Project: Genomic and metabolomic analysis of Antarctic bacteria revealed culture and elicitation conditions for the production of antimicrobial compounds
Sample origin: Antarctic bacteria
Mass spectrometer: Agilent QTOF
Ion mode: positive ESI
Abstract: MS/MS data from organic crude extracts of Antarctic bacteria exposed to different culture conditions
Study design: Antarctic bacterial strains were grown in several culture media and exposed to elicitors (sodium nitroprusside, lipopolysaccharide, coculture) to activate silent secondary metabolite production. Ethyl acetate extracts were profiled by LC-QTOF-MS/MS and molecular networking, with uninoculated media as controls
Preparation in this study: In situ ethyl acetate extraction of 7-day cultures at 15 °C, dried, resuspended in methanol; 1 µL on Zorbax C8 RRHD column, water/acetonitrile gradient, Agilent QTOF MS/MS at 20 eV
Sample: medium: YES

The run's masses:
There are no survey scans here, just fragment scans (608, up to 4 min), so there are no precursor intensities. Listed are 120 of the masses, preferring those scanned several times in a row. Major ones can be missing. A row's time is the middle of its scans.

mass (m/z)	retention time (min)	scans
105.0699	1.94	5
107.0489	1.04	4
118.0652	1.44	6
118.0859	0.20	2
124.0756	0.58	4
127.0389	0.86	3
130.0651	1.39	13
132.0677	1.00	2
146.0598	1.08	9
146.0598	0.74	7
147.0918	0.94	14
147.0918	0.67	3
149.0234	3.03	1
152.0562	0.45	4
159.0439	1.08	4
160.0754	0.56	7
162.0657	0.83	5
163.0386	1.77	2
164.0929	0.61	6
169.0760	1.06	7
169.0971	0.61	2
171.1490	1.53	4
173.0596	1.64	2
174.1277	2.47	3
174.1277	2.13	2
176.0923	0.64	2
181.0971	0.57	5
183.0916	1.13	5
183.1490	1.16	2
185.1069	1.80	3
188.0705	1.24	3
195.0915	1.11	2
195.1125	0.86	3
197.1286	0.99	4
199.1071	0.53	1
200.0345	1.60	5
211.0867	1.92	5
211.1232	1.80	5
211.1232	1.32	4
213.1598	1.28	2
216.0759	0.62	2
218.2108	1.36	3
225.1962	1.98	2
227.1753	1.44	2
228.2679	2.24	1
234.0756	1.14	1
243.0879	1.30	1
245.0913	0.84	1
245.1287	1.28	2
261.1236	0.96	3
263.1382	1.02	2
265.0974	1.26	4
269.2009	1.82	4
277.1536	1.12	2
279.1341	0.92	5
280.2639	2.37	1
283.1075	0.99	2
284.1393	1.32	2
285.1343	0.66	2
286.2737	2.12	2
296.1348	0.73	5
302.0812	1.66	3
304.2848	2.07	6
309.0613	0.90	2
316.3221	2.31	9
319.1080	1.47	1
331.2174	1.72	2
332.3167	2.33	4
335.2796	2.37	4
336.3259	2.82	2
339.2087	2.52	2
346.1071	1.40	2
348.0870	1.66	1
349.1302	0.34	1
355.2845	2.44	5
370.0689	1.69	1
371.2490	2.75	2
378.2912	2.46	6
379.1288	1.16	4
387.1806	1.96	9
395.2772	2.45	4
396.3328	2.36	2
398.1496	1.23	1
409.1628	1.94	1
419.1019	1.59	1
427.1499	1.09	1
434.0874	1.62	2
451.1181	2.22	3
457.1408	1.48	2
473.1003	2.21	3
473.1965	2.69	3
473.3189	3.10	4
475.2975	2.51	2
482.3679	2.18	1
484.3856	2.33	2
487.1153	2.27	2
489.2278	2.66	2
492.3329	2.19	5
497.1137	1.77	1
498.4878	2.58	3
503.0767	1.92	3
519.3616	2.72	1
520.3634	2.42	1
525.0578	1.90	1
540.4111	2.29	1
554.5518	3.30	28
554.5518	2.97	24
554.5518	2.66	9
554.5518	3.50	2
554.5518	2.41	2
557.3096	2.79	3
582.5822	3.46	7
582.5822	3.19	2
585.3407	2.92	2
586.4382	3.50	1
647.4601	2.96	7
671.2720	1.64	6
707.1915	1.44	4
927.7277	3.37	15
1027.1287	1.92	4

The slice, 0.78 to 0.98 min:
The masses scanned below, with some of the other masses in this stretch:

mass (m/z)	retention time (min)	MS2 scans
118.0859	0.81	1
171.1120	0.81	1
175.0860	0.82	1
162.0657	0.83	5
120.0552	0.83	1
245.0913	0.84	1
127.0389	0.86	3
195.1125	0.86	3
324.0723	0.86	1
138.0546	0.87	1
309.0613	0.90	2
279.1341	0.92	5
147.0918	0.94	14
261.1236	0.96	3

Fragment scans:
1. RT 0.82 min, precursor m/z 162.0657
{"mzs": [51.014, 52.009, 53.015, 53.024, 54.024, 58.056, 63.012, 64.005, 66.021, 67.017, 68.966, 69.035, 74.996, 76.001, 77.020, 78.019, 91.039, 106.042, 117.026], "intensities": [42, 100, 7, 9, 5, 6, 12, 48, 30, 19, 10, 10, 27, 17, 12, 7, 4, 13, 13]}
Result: Composition C8H8N3O+; not identified further. A better scan would help confirm this. Some main peaks are unassigned, so the spectrum may be mixed.

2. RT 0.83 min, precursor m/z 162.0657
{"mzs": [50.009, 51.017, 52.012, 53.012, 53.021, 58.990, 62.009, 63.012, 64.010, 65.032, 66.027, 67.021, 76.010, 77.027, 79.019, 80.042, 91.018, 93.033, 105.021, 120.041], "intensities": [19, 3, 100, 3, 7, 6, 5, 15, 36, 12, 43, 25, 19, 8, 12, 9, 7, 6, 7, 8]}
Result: Ion formula probably C8H8N3O+. A better scan would help confirm this. Some main peaks are unassigned, so the spectrum may be mixed.

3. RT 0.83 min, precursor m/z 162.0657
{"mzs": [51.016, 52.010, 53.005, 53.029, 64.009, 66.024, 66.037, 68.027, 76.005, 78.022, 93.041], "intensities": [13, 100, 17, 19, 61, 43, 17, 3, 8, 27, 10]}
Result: Composition C8H8N3O+; not identified further. A better scan would help confirm this. Some main peaks are unassigned, so the spectrum may be mixed.

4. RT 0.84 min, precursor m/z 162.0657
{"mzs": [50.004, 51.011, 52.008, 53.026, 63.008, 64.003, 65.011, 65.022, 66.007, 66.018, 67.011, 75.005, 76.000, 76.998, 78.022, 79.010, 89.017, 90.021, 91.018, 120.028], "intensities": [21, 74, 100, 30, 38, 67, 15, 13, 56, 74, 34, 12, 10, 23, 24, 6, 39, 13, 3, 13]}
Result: Ion formula probably C8H8N3O+. A better scan would help confirm this. Some main peaks are unassigned, so the spectrum may be mixed.

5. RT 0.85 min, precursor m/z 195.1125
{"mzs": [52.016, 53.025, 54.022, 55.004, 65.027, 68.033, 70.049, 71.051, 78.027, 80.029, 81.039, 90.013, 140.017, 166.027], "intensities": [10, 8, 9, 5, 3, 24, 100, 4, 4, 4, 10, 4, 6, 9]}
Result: Ion formula probably C10H15N2O2+. A better scan would help confirm this. Some main peaks are unassigned, so the spectrum may be mixed.

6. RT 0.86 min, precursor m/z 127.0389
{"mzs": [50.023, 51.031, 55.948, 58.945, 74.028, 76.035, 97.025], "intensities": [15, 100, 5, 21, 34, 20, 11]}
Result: Ion formula probably C6H7O3+. Some main peaks are unassigned, so the spectrum may be mixed.

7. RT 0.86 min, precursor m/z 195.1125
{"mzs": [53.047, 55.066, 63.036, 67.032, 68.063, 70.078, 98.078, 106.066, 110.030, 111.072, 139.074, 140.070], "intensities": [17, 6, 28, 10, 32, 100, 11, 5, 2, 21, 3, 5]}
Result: C10H15N2O2+; most likely C10H14N2O2 as [M+H]+. No structure assigned. A better scan would help confirm this. (p = 0.79).
Assigned peaks:
106.066 = C7H8N+
140.070 = C7H10NO2+
Possible structures for C10H14N2O2 [M+H]+ (probability):
O=C1C2CCCN2C(=O)C2CCCN12: 0.35
none of these: 0.65

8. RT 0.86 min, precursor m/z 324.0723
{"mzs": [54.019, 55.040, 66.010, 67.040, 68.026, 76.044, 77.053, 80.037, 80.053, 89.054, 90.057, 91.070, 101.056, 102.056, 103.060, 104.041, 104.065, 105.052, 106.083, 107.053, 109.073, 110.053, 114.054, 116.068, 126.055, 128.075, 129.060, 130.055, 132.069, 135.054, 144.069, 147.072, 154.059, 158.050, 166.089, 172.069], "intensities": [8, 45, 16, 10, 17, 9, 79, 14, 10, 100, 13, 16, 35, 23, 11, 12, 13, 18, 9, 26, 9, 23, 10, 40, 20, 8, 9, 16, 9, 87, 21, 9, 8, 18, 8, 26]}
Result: Low-mass fragments fit 102.056 C4H8NO2+. No confident formula. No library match.

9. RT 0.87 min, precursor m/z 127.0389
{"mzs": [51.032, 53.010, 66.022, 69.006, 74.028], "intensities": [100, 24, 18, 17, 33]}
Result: Ion formula probably C6H7O3+. A better scan would help confirm this. Some main peaks are unassigned, so the spectrum may be mixed.

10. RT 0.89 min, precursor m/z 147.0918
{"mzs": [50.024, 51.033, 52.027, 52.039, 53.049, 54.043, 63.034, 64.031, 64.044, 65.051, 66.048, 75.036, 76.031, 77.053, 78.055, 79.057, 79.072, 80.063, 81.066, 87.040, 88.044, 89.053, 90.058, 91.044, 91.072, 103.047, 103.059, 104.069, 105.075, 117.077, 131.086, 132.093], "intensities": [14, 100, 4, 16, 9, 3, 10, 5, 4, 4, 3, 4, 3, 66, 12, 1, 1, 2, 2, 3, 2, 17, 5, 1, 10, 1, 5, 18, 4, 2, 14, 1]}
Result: Composition C9H11N2+; not identified further. A better scan would help confirm this. Some main peaks are unassigned, so the spectrum may be mixed.

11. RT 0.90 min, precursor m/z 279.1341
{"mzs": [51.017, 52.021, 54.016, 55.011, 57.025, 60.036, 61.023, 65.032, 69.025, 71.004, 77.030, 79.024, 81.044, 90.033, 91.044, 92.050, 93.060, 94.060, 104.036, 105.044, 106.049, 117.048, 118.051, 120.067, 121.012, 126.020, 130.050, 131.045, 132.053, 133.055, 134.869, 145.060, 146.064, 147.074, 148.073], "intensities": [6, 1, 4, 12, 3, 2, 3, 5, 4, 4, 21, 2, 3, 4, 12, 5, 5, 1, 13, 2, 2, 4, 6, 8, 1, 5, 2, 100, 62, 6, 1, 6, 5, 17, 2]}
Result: Likely alpha-ribazole, Cc1cc2ncn(C3OC(CO)C(O)C3O)c2cc1C (C14H18N2O4, [M+H]+). (p = 0.72). Class: Nucleoside and nucleotide analogues. A better scan would help confirm this.
Assigned peaks:
118.051 = C4H8NO3+
131.045 = C4H7N2O3+
145.060 = C5H9N2O3+
Possible structures for C14H18N2O4 [M+H]+ (probability):
alpha-ribazole, Cc1cc2ncn(C3OC(CO)C(O)C3O)c2cc1C: 0.72
2-(5,6-dimethylbenzimidazol-1-yl)oxane-3,4,5-triol, Cc1cc2ncn(C3OCC(O)C(O)C3O)c2cc1C: 0.04
none of these: 0.24

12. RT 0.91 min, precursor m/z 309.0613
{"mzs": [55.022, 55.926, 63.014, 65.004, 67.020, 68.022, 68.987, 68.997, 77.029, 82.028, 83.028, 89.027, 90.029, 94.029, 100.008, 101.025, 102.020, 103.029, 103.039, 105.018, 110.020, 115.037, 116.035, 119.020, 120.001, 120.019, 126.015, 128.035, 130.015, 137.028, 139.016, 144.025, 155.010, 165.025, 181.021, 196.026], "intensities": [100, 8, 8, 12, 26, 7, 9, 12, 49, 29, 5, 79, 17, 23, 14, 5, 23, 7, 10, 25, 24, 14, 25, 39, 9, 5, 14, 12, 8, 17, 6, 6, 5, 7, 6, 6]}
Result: Low-mass fragments fit 105.018 C3H5O4+, 102.020 C3H4NO3+. No confident formula. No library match.

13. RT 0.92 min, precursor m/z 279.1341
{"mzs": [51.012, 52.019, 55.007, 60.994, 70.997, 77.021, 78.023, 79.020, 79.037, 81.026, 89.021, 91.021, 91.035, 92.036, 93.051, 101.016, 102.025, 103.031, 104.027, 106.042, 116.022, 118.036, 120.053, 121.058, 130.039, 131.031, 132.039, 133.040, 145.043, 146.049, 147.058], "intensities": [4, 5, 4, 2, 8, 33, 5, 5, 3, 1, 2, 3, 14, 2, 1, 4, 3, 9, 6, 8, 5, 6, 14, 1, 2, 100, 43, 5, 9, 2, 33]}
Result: Composition C14H19N2O4+; not identified further. A better scan would help confirm this. Some main peaks are unassigned, so the spectrum may be mixed.

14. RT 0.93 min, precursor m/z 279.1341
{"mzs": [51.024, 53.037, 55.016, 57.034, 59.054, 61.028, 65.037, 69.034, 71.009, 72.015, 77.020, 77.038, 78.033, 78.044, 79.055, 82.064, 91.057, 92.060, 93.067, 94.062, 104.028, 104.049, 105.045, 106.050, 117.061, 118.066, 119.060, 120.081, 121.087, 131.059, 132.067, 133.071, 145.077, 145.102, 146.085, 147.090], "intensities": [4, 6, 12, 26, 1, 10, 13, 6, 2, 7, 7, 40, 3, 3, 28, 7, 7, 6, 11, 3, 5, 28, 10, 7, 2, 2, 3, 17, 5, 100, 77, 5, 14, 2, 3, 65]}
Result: Likely alpha-ribazole, Cc1cc2ncn(C3OC(CO)C(O)C3O)c2cc1C (C14H18N2O4, [M+H]+). (p = 0.75). Class: Nucleoside and nucleotide analogues.
Assigned peaks:
51.024 = C4H3+
53.037 = C4H5+
55.016 = C3H3O+
57.034 = C3H5O+
61.028 = C2H5O2+
65.037 = C5H5+
69.034 = C4H5O+
77.038 = C6H5+ phenyl
79.055 = C6H7+
82.064 = C5H8N+
104.049 = C7H6N+
105.045 = C6H5N2+
120.081 = C8H10N+
131.059 = C8H7N2+
145.077 = C9H9N2+ (*n1cnc2cc(C)c(C)cc21)
147.090 = C9H11N2+ (*n1cnc2cc(C)c(C)cc21)
Possible structures for C14H18N2O4 [M+H]+ (probability):
alpha-ribazole, Cc1cc2ncn(C3OC(CO)C(O)C3O)c2cc1C: 0.75
2-(5,6-dimethylbenzimidazol-1-yl)oxane-3,4,5-triol, Cc1cc2ncn(C3OCC(O)C(O)C3O)c2cc1C: 0.04
none of these: 0.21

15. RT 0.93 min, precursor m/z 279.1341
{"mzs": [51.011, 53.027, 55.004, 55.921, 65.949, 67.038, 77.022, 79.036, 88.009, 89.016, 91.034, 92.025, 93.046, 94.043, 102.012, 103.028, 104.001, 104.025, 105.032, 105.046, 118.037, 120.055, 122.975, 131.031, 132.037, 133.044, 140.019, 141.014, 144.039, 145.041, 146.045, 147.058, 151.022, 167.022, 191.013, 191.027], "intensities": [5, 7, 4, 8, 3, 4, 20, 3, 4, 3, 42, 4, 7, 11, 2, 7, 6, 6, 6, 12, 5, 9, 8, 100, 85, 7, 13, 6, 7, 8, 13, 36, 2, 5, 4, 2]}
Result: Composition C14H19N2O4+; not identified further. A better scan would help confirm this. Some main peaks are unassigned, so the spectrum may be mixed.

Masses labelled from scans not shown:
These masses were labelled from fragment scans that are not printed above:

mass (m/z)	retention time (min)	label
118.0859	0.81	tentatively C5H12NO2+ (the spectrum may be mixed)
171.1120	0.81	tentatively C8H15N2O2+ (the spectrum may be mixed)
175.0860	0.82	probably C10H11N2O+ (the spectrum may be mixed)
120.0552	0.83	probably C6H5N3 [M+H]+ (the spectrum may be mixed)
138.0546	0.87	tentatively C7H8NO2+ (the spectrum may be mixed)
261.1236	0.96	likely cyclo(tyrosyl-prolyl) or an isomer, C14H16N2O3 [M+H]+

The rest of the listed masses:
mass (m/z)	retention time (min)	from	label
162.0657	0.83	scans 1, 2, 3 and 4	probably C8H8N3O+ (the spectrum may be mixed)
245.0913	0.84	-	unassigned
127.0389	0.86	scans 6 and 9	tentatively C6H7O3+ (the spectrum may be mixed)
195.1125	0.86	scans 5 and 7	probably C10H14N2O2 [M+H]+
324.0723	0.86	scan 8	unassigned
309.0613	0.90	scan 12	unassigned
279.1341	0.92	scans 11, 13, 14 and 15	likely alpha-ribazole, C14H18N2O4 [M+H]+
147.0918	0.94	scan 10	probably C9H11N2+ (the spectrum may be mixed)